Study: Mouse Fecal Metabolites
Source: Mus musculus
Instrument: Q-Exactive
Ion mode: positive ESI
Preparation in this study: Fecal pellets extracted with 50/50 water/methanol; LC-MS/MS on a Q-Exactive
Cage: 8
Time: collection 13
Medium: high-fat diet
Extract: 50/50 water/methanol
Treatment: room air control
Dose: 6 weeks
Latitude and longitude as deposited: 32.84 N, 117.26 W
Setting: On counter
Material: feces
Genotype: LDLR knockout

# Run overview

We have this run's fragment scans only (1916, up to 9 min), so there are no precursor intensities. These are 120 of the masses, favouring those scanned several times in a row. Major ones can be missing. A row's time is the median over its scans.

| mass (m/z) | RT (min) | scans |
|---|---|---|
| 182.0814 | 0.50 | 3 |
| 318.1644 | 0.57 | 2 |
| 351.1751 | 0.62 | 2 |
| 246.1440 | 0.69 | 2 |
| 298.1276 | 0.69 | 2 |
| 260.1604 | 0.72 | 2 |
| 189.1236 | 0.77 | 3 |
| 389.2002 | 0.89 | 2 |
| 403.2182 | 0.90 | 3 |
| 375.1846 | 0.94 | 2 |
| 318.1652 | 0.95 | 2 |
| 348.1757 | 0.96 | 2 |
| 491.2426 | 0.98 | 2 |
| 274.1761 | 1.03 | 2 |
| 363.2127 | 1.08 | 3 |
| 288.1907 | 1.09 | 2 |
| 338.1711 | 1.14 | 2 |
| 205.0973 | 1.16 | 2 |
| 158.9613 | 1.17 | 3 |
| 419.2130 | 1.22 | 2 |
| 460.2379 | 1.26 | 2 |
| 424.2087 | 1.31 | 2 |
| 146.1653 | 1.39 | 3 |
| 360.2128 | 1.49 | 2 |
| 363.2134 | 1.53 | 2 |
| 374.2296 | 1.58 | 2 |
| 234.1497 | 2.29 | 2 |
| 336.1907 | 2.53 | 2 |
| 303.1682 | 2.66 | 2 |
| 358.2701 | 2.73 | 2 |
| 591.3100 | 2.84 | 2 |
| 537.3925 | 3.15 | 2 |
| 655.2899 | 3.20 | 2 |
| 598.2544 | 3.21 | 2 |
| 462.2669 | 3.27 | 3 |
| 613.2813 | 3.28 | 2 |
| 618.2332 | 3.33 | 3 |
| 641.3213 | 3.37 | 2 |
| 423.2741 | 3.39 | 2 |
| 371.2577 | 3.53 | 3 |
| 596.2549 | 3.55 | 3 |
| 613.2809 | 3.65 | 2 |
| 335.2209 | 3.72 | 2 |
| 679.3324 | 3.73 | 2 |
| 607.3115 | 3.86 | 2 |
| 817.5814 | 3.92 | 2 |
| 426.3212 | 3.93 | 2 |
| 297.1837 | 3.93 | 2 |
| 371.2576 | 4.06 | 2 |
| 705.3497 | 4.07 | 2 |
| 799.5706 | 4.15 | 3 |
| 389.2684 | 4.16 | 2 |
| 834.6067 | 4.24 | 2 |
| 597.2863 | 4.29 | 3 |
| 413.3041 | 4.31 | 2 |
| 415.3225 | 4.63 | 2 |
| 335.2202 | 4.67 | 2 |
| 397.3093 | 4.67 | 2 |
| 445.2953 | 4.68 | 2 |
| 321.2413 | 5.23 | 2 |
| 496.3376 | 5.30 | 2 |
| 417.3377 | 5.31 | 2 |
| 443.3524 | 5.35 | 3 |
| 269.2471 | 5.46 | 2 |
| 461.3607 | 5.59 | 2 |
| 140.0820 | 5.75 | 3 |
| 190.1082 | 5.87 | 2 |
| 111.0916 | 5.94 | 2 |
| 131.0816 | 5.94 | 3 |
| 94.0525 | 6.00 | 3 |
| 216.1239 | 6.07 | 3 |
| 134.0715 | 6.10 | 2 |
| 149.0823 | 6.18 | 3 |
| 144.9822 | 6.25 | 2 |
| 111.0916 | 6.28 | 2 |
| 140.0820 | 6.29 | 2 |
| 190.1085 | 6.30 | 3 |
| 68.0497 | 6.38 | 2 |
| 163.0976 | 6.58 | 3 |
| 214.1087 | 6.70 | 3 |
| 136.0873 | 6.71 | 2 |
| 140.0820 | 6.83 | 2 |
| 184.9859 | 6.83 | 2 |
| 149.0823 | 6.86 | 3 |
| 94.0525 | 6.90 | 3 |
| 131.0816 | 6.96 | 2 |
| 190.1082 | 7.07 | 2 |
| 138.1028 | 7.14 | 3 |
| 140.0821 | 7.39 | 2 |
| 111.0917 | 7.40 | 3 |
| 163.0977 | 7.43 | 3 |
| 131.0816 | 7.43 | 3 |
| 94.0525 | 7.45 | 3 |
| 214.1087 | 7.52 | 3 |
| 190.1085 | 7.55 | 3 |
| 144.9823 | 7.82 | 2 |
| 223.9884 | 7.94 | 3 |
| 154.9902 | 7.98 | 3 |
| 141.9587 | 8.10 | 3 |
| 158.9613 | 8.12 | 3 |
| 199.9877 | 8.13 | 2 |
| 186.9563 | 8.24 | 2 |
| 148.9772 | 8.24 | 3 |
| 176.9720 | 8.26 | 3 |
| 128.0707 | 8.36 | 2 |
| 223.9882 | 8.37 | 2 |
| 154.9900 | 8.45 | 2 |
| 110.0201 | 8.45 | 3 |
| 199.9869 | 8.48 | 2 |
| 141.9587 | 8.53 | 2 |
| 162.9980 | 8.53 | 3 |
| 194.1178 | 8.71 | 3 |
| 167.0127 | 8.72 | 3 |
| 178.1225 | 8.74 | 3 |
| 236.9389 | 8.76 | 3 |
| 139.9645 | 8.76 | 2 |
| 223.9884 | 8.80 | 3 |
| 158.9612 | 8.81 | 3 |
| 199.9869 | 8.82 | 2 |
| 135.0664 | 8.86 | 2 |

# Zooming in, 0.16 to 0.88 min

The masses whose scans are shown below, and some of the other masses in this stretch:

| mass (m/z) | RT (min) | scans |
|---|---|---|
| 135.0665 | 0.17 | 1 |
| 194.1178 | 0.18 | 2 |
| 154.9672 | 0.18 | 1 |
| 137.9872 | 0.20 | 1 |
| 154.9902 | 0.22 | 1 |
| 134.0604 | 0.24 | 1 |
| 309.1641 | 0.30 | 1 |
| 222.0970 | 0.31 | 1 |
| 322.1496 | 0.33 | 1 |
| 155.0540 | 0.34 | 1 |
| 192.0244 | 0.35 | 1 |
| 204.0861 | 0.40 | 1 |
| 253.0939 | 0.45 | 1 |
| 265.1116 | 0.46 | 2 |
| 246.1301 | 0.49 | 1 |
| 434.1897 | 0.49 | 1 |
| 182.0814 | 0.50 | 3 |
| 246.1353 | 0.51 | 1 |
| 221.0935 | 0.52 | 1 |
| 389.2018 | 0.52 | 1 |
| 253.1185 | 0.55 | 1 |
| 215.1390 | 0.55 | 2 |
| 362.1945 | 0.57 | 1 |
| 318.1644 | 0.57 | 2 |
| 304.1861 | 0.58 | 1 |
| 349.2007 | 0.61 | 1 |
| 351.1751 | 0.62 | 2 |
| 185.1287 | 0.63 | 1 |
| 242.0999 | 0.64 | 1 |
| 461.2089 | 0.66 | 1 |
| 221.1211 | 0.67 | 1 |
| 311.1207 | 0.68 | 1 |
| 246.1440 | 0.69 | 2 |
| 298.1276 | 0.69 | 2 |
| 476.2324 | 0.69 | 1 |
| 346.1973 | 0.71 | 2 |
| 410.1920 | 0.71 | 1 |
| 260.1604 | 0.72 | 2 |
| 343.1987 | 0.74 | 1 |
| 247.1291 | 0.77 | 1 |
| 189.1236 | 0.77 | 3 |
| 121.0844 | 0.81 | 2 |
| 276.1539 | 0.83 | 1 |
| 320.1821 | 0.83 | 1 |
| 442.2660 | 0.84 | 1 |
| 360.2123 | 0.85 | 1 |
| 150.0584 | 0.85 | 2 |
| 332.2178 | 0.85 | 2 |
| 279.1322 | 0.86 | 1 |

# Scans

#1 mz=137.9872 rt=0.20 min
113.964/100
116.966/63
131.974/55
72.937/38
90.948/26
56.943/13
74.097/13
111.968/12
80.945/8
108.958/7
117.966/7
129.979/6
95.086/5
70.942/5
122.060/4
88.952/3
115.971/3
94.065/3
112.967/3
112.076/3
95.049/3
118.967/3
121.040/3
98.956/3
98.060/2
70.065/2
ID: Reads as inorganic or metal-containing ion.

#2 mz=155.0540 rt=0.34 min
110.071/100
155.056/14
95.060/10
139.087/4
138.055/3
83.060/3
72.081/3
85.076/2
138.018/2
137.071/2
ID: Composition C3H8N4NaO2+; not identified further. Some main peaks are unassigned, so the spectrum may be mixed.

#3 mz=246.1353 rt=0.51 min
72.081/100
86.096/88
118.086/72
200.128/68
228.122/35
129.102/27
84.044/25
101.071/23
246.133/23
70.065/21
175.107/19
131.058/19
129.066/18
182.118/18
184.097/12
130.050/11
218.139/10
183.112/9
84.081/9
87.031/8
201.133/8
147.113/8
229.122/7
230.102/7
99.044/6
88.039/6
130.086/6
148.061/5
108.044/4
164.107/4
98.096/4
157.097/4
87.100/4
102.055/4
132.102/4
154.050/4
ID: Likely formula C11H19NO5 ([M+H]+, ion C11H20NO5+). Class: Carboxylic acids and derivatives. This scan alone may not settle the call.
Peak assignments: 246.133 precursor | 230.102 C10H16NO5+ | 228.122 C11H18NO4+ | 218.139 C10H20NO4+ | 200.128 C10H18NO3+ | 184.097 C9H14NO3+ | 182.118 C10H16NO2+ | 164.107 C10H14NO+ | 148.061 C5H10NO4+ | 130.086 C6H12NO2+ | 130.050 C5H8NO3+ | 118.086 C5H12NO2+ | 108.044 C6H6NO+ | 99.044 C5H7O2+ | 98.096 C6H12N+ | 88.039 C3H6NO2+ | 86.096 C5H12N+ | 84.081 C5H10N+ | 84.044 C4H6NO+ | 72.081 C4H10N+ | 70.065 C4H8N+

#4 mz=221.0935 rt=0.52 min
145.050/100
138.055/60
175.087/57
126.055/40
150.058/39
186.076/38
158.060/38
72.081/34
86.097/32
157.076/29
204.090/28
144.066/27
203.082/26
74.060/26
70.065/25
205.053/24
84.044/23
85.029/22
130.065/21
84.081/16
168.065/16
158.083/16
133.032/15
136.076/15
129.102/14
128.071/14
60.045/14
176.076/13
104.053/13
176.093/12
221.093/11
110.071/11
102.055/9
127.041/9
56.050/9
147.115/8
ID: Likely formula C11H12N2O3 ([M+H]+, ion C11H13N2O3+). This scan alone may not settle the call.
Peak assignments: 221.093 precursor | 204.090 C11H12N2O2+• | 203.082 C11H11N2O2+ | 176.093 C10H12N2O+• | 175.087 C10H11N2O+ | 168.065 C8H10NO3+ | 158.083 C10H10N2+• | 158.060 C10H8NO+ | 157.076 C10H9N2+ | 144.066 C6H10NO3+ | 138.055 C7H8NO2+ | 136.076 C8H10NO+ | 130.065 C9H8N+ | 128.071 C6H10NO2+ | 126.055 C6H8NO2+ | 102.055 C4H8NO2+ | 85.029 C4H5O2+ | 84.081 C5H10N+ | 84.044 C4H6NO+ | 74.060 C3H8NO+ | 70.065 C4H8N+ | 60.045 C2H6NO+ | 56.050 C3H6N+

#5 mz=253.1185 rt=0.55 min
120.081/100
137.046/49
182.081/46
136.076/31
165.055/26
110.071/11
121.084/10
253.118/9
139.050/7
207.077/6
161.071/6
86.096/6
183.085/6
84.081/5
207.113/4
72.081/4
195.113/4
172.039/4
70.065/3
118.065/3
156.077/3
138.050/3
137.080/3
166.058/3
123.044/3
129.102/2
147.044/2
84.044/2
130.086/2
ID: Tentatively H-Phe-Ser-OH, NC(Cc1ccccc1)C(=O)NC(CO)C(=O)O or a related isomer (C12H16N2O4, [M+H]+). Class: Carboxylic acids and derivatives.
Peak assignments: 253.118 precursor | 207.113 C11H15N2O2+ | 207.077 C10H11N2O3+ | 195.113 C10H15N2O2+ | 182.081 C9H12NO3+ | 165.055 C9H9O3+ | 161.071 C9H9N2O+ | 136.076 C8H10NO+ | 120.081 C8H10N+ | 86.096 C5H12N+ | 84.081 C5H10N+ | 72.081 C4H10N+
Candidates for C12H16N2O4 [M+H]+, with the chance of each: H-Phe-Ser-OH, NC(Cc1ccccc1)C(=O)NC(CO)C(=O)O: 40% | CC(N)C(=O)NC(Cc1ccc(O)cc1)C(=O)O: 7% | not listed: 53%

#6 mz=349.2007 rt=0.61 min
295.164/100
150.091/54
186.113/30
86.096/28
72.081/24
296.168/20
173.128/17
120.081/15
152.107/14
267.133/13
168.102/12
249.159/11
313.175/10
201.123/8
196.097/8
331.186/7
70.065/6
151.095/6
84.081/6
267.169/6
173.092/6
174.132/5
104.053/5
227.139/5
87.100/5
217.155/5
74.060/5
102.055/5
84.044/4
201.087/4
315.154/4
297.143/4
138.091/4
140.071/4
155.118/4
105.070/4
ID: Fragments with one fitting formula: 120.081 C8H10N+, 86.096 C5H12N+, 84.081 C5H10N+, 72.081 C4H10N+, 70.065 C4H8N+. Possible markers: 120.081 (phenylalanine immonium), 86.096 (leucine or isoleucine immonium). Formula: undetermined. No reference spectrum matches.

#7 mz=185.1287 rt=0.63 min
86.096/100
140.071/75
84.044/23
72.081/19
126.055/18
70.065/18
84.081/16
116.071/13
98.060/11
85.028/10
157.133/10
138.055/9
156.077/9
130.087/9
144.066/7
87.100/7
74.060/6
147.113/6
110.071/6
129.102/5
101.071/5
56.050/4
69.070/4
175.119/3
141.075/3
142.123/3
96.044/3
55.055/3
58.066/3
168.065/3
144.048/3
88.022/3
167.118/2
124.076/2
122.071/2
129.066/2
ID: Likely formula C9H16N2O2 ([M+H]+, ion C9H17N2O2+).
Peak assignments: 157.133 C8H17N2O+ | 147.113 C6H15N2O2+ | 140.071 C7H10NO2+ | 130.087 C6H12NO2+ | 129.102 C6H13N2O+ | 126.055 C6H8NO2+ | 116.071 C5H10NO2+ | 101.071 C4H9N2O+ | 98.060 C5H8NO+ | 86.096 C5H12N+ | 85.028 C4H5O2+ | 84.081 C5H10N+ | 84.044 C4H6NO+ | 74.060 C3H8NO+ | 72.081 C4H10N+ | 70.065 C4H8N+ | 69.070 C5H9+ | 56.050 C3H6N+

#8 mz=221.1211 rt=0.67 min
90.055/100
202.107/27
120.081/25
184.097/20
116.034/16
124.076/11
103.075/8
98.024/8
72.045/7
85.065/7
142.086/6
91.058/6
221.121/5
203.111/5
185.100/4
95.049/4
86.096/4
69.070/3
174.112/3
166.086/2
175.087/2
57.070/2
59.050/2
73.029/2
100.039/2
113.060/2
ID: Likely pantothenic acid, CC(C)(CO)C(O)C(=O)NCCC(=O)O (C9H17NO5, [M+H]+). The selected precursor is its M+1 isotope peak.

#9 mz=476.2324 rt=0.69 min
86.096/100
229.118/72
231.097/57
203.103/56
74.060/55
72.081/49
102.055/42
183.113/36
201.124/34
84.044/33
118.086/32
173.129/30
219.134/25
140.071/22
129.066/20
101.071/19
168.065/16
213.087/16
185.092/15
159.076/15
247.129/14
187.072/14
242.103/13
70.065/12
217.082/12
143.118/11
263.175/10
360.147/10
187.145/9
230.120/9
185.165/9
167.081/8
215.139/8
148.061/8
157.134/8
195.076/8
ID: Fragments with one fitting formula: 159.076 C6H11N2O3+, 118.086 C5H12NO2+, 102.055 C4H8NO2+, 101.071 C4H9N2O+, 86.096 C5H12N+, 84.044 C4H6NO+, 74.060 C3H8NO+, 72.081 C4H10N+, 70.065 C4H8N+. Possible markers: 86.096 (leucine or isoleucine immonium), 84.044 (glutamate or glutamine fragment). Formula candidates: C23H34N5O4S+ 0.11. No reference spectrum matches.

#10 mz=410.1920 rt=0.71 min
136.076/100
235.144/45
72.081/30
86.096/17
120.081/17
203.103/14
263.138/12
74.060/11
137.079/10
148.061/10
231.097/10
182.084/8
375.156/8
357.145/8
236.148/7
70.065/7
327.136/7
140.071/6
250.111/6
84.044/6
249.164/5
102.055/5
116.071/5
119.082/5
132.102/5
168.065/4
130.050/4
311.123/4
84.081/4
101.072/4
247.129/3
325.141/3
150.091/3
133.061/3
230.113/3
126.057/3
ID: Likely formula C19H27N3O7 ([M+H]+, ion C19H28N3O7+). Class: Polypeptides.
Peak assignments: 375.156 C19H23N2O6+ | 357.145 C19H21N2O5+ | 327.136 C18H19N2O4+ | 311.123 C14H19N2O6+ | 263.138 C14H19N2O3+ | 235.144 C13H19N2O2+ | 231.097 C9H15N2O5+ | 203.103 C8H15N2O4+ | 168.065 C8H10NO3+ | 148.061 C5H10NO4+ | 140.071 C7H10NO2+ | 136.076 C8H10NO+ | 132.102 C6H14NO2+ | 130.050 C5H8NO3+ | 120.081 C8H10N+ | 119.082 C4H11N2O2+ | 116.071 C5H10NO2+ | 102.055 C4H8NO2+ | 86.096 C5H12N+ | 84.044 C4H6NO+ | 74.060 C3H8NO+ | 72.081 C4H10N+ | 70.065 C4H8N+
Candidates for C19H27N3O7 [M+H]+, with the chance of each: Val-Tyr-Glu, CC(C)C(N)C(=O)NC(Cc1ccc(O)cc1)C(=O)NC(CCC(=O)O)C(=O)O: 14% | Tyr-Val-Glu, CC(C)C(NC(=O)C(N)Cc1ccc(O)cc1)C(=O)NC(CCC(=O)O)C(=O)O: 3% | not listed: 83%

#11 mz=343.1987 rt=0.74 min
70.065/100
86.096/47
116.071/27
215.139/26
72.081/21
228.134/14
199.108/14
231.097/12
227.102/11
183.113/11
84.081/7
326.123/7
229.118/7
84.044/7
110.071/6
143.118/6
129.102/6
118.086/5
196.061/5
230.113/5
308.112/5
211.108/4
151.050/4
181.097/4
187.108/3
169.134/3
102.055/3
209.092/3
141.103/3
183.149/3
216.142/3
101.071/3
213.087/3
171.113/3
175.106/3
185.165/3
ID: Tentatively Leu-Asn-Pro, CC(C)CC(N)C(=O)NC(CC(N)=O)C(=O)N1CCCC1C(=O)O or a related isomer (C15H26N4O5, [M+H]+).
Peak assignments: 231.097 C9H15N2O5+ | 230.113 C9H16N3O4+ | 229.118 C10H17N2O4+ | 228.134 C10H18N3O3+ | 227.102 C10H15N2O4+ | 215.139 C10H19N2O3+ | 211.108 C10H15N2O3+ | 199.108 C9H15N2O3+ | 196.061 C9H10NO4+ | 183.113 C9H15N2O2+ | 151.050 C7H7N2O2+ | 143.118 C7H15N2O+ | 129.102 C6H13N2O+ | 118.086 C5H12NO2+ | 116.071 C5H10NO2+ | 110.071 C5H8N3+ | 86.096 C5H12N+ | 84.081 C5H10N+ | 84.044 C4H6NO+ | 72.081 C4H10N+ | 70.065 C4H8N+
Candidates for C15H26N4O5 [M+H]+, with the chance of each: Leu-Asn-Pro, CC(C)CC(N)C(=O)NC(CC(N)=O)C(=O)N1CCCC1C(=O)O: 12% | Ile-Asn-Pro, CCC(C)C(N)C(=O)NC(CC(N)=O)C(=O)N1CCCC1C(=O)O: 6% | not listed: 82%

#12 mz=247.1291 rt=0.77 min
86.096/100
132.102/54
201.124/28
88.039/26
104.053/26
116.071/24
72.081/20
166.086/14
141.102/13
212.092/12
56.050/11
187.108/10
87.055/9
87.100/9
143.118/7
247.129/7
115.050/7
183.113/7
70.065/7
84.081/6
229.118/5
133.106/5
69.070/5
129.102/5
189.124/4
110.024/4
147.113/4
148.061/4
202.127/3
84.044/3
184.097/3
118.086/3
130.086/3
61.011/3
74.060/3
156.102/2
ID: Level 2: aspartylleucine | C10H18N2O5 | [M+H]+ | CC(C)CC(NC(=O)C(N)CC(=O)O)C(=O)O A positional isomer or stereoisomer could give the same spectrum. Class: Organic acids and derivatives > Carboxylic acids and derivatives.
Peak assignments: 247.129 precursor | 229.118 C10H17N2O4+ | 212.092 C10H14NO4+ | 201.124 C9H17N2O3+ | 189.124 C8H17N2O3+ | 187.108 C8H15N2O3+ | 184.097 C9H14NO3+ | 183.113 C9H15N2O2+ | 166.086 C9H12NO2+ | 156.102 C8H14NO2+ | 143.118 C7H15N2O+ | 141.102 C7H13N2O+ | 132.102 C6H14NO2+ | 129.102 C6H13N2O+ | 116.071 C5H10NO2+ | 115.050 C4H7N2O2+ | 110.024 C5H4NO2+ | 88.039 C3H6NO2+ | 87.055 C3H7N2O+ | 86.096 C5H12N+ | 84.081 C5H10N+ | 84.044 C4H6NO+ | 74.060 C3H8NO+ | 72.081 C4H10N+ | 70.065 C4H8N+ | 69.070 C5H9+ | 56.050 C3H6N+

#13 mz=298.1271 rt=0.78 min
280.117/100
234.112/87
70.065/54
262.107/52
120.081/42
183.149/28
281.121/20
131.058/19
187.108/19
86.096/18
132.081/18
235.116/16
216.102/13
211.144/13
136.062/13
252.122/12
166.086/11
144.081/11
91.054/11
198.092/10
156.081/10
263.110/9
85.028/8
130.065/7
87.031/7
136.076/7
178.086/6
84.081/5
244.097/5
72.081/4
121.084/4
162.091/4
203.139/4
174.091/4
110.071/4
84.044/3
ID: Likely formula C14H19NO6 ([M+H]+, ion C14H20NO6+). Class: Carboxylic acids and derivatives.
Peak assignments: 280.117 C14H18NO5+ | 262.107 C14H16NO4+ | 252.122 C13H18NO4+ | 244.097 C14H14NO3+ | 234.112 C13H16NO3+ | 216.102 C13H14NO2+ | 198.092 C13H12NO+ | 178.086 C10H12NO2+ | 166.086 C9H12NO2+ | 162.091 C10H12NO+ | 156.081 C11H10N+ | 144.081 C10H10N+ | 136.076 C8H10NO+ | 132.081 C9H10N+ | 130.065 C9H8N+ | 120.081 C8H10N+ | 91.054 C7H7+ | 86.096 C5H12N+ | 85.028 C4H5O2+ | 84.081 C5H10N+ | 72.081 C4H10N+ | 70.065 C4H8N+
Candidates for C14H19NO6 [M+H]+, with the chance of each: O=C(O)C(Cc1ccccc1)NCC1(O)OCC(O)C1O: 24% | O=C(O)C(Cc1ccccc1)NCC(=O)C(O)C(O)CO: 19% | not listed: 57%

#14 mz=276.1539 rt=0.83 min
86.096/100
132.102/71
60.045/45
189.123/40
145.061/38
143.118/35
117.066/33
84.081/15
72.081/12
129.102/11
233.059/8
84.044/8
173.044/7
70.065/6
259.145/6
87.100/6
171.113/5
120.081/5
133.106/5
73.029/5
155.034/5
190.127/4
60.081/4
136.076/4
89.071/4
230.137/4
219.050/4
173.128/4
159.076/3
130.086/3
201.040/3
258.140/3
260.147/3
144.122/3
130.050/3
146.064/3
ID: Likely formula C11H21N3O5 ([M+H]+, ion C11H22N3O5+). Class: Carboxylic acids and derivatives.
Peak assignments: 189.123 C8H17N2O3+ | 173.044 C7H9O5+ | 171.113 C8H15N2O2+ | 145.061 C5H9N2O3+ | 143.118 C7H15N2O+ | 136.076 C8H10NO+ | 132.102 C6H14NO2+ | 129.102 C6H13N2O+ | 120.081 C8H10N+ | 117.066 C4H9N2O2+ | 86.096 C5H12N+ | 84.081 C5H10N+ | 84.044 C4H6NO+ | 73.029 C3H5O2+ | 72.081 C4H10N+ | 70.065 C4H8N+ | 60.081 C3H10N+ | 60.045 C2H6NO+
Candidates for C11H21N3O5 [M+H]+, with the chance of each: Ser-Gly-Leu, CC(C)CC(NC(=O)CNC(=O)C(N)CO)C(=O)O: 20% | Ser-Gly-Ile, CCC(C)C(NC(=O)CNC(=O)C(N)CO)C(=O)O: 9% | not listed: 71%

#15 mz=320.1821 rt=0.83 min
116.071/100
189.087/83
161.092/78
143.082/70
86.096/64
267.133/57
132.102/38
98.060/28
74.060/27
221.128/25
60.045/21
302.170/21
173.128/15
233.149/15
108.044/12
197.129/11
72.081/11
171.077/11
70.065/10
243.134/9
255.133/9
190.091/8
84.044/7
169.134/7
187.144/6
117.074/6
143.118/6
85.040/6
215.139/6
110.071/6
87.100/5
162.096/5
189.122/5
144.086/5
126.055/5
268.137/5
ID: Likely formula C13H25N3O6 ([M+H]+, ion C13H26N3O6+). Class: Carboxylic acids and derivatives.
Peak assignments: 302.170 C13H24N3O5+ | 267.133 C13H19N2O4+ | 255.133 C12H19N2O4+ | 243.134 C11H19N2O4+ | 233.149 C10H21N2O4+ | 221.128 C12H17N2O2+ | 215.139 C10H19N2O3+ | 197.129 C10H17N2O2+ | 189.122 C8H17N2O3+ | 189.087 C7H13N2O4+ | 187.144 C9H19N2O2+ | 173.128 C8H17N2O2+ | 171.077 C7H11N2O3+ | 169.134 C9H17N2O+ | 161.092 C6H13N2O3+ | 143.118 C7H15N2O+ | 143.082 C6H11N2O2+ | 132.102 C6H14NO2+ | 126.055 C6H8NO2+ | 116.071 C5H10NO2+ | 110.071 C5H8N3+ | 108.044 C6H6NO+ | 98.060 C5H8NO+ | 86.096 C5H12N+ | 85.040 C3H5N2O+ | 84.044 C4H6NO+ | 74.060 C3H8NO+ | 72.081 C4H10N+ | 70.065 C4H8N+ | 60.045 C2H6NO+
Candidates for C13H25N3O6 [M+H]+, with the chance of each: Ser-Thr-Ile, CCC(C)C(NC(=O)C(NC(=O)C(N)CO)C(C)O)C(=O)O: 11% | Ser-Thr-Leu, CC(C)CC(NC(=O)C(NC(=O)C(N)CO)C(C)O)C(=O)O: 9% | not listed: 80%

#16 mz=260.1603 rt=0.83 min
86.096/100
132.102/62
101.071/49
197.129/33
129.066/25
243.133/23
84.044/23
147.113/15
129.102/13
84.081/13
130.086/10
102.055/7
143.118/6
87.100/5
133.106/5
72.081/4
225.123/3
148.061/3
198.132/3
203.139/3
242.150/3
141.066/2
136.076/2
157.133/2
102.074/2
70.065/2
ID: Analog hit: gamma-Glutamylleucine | CC(C)CC(N=C(O)CCC(N)C(=O)O)C(=O)O | [M+H]+ | delta -0.9840 | +HN -O. That gives C11H21N3O4 ([M+H]+). The link is tentative.
Peak assignments: 243.133 C11H19N2O4+ | 242.150 C11H20N3O3+ | 197.129 C10H17N2O2+ | 141.066 C6H9N2O2+ | 132.102 C6H14NO2+ | 129.066 C5H9N2O2+ | 102.055 C4H8NO2+ | 101.071 C4H9N2O+ | 86.096 C5H12N+ | 84.044 C4H6NO+

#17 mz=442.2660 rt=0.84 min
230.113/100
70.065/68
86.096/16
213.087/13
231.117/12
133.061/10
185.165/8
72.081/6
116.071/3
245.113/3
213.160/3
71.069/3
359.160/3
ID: Likely formula C20H35N5O6 ([M+H]+, ion C20H36N5O6+).
Peak assignments: 230.113 C9H16N3O4+ | 213.087 C9H13N2O4+ | 185.165 C10H21N2O+ | 133.061 C4H9N2O3+ | 86.096 C5H12N+ | 72.081 C4H10N+ | 70.065 C4H8N+
Candidates for C20H35N5O6 [M+H]+, with the chance of each: CC(C)CC(N)C(=O)NC(C(=O)N1CCCC1C(=O)NC(CC(N)=O)C(=O)O)C(C)C (in silico): 7% | CCC(C)C(N)C(=O)NC(C(=O)N1CCCC1C(=O)NC(CC(N)=O)C(=O)O)C(C)C (in silico): 4% | not listed: 89%

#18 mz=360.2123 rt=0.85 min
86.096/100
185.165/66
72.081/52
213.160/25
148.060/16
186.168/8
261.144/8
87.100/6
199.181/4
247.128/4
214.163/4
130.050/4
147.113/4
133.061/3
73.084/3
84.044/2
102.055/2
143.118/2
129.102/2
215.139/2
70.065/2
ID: Likely formula C16H29N3O6 ([M+H]+, ion C16H30N3O6+). Class: Polypeptides.
Peak assignments: 261.144 C11H21N2O5+ | 213.160 C11H21N2O2+ | 199.181 C11H23N2O+ | 185.165 C10H21N2O+ | 148.060 C5H10NO4+ | 86.096 C5H12N+ | 72.081 C4H10N+
Candidates for C16H29N3O6 [M+H]+, with the chance of each: Ile-Val-Glu, CCC(C)C(N)C(=O)NC(C(=O)NC(CCC(=O)O)C(=O)O)C(C)C: 48% | Leu-Val-Glu, CC(C)CC(N)C(=O)NC(C(=O)NC(CCC(=O)O)C(=O)O)C(C)C: 6% | Val-Ile-Glu, CCC(C)C(NC(=O)C(N)C(C)C)C(=O)NC(CCC(=O)O)C(=O)O: 4% | not listed: 42%

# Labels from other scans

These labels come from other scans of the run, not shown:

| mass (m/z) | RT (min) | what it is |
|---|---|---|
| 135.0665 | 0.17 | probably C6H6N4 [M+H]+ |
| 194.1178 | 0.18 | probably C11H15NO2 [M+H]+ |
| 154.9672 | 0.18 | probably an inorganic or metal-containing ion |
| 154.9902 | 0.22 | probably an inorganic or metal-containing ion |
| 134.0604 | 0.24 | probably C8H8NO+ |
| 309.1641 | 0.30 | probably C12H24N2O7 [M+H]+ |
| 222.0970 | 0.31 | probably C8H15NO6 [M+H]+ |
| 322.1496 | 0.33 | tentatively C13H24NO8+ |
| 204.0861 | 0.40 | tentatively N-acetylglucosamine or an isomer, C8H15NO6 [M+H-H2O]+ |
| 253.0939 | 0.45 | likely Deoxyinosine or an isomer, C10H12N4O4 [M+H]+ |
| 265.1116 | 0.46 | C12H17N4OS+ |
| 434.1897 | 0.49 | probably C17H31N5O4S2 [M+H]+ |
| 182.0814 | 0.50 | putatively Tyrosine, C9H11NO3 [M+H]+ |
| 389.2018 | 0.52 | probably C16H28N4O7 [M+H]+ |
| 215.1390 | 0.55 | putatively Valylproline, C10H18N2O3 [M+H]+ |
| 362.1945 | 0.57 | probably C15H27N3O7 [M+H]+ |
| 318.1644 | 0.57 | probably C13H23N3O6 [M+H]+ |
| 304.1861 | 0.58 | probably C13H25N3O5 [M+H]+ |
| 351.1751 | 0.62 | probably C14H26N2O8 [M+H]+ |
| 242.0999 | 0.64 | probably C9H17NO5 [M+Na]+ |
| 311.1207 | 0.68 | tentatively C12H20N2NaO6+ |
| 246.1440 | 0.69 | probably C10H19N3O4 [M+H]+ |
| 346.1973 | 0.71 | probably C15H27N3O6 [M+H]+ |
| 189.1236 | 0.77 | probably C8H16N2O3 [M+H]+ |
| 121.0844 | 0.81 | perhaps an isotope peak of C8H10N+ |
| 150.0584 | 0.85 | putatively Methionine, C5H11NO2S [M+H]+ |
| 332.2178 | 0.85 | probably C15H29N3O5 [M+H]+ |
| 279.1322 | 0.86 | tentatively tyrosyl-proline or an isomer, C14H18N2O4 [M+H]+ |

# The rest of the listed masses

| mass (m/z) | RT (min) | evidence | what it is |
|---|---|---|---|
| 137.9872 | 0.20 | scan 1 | probably an inorganic or metal-containing ion |
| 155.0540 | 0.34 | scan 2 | probably C3H8N4NaO2+ (the spectrum may be mixed) |
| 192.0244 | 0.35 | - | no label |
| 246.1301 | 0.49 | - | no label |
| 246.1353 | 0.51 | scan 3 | probably C11H19NO5 [M+H]+ |
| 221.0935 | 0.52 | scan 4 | probably C11H12N2O3 [M+H]+ |
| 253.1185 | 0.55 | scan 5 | tentatively H-Phe-Ser-OH or an isomer, C12H16N2O4 [M+H]+ |
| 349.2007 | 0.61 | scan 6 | no label |
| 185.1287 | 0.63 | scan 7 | probably C9H16N2O2 [M+H]+ |
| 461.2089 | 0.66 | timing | probably [2M+Na]+ of the molecule that gives 242.0999 (C9H17NO5) |
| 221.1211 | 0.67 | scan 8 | perhaps an isotope peak of C9H18NO5+ |
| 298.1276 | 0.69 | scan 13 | probably C14H19NO6 [M+H]+ |
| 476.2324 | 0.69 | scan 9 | no label |
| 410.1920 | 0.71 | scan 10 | probably C19H27N3O7 [M+H]+ |
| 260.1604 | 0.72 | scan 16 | probably C11H21N3O4 [M+H]+ |
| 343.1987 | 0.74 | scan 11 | tentatively Leu-Asn-Pro or an isomer, C15H26N4O5 [M+H]+ |
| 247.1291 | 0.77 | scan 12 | putatively aspartylleucine or an isomer, C10H18N2O5 [M+H]+ |
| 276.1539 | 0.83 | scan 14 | probably C11H21N3O5 [M+H]+ |
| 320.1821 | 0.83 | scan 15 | probably C13H25N3O6 [M+H]+ |
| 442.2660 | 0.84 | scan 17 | probably C20H35N5O6 [M+H]+ |
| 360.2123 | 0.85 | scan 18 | probably C16H29N3O6 [M+H]+ |

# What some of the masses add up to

- At 0.64 min, 2 masses probably come from one molecule, C9H17NO5: 242.0999 [M+Na]+ and 461.2089 [2M+Na]+.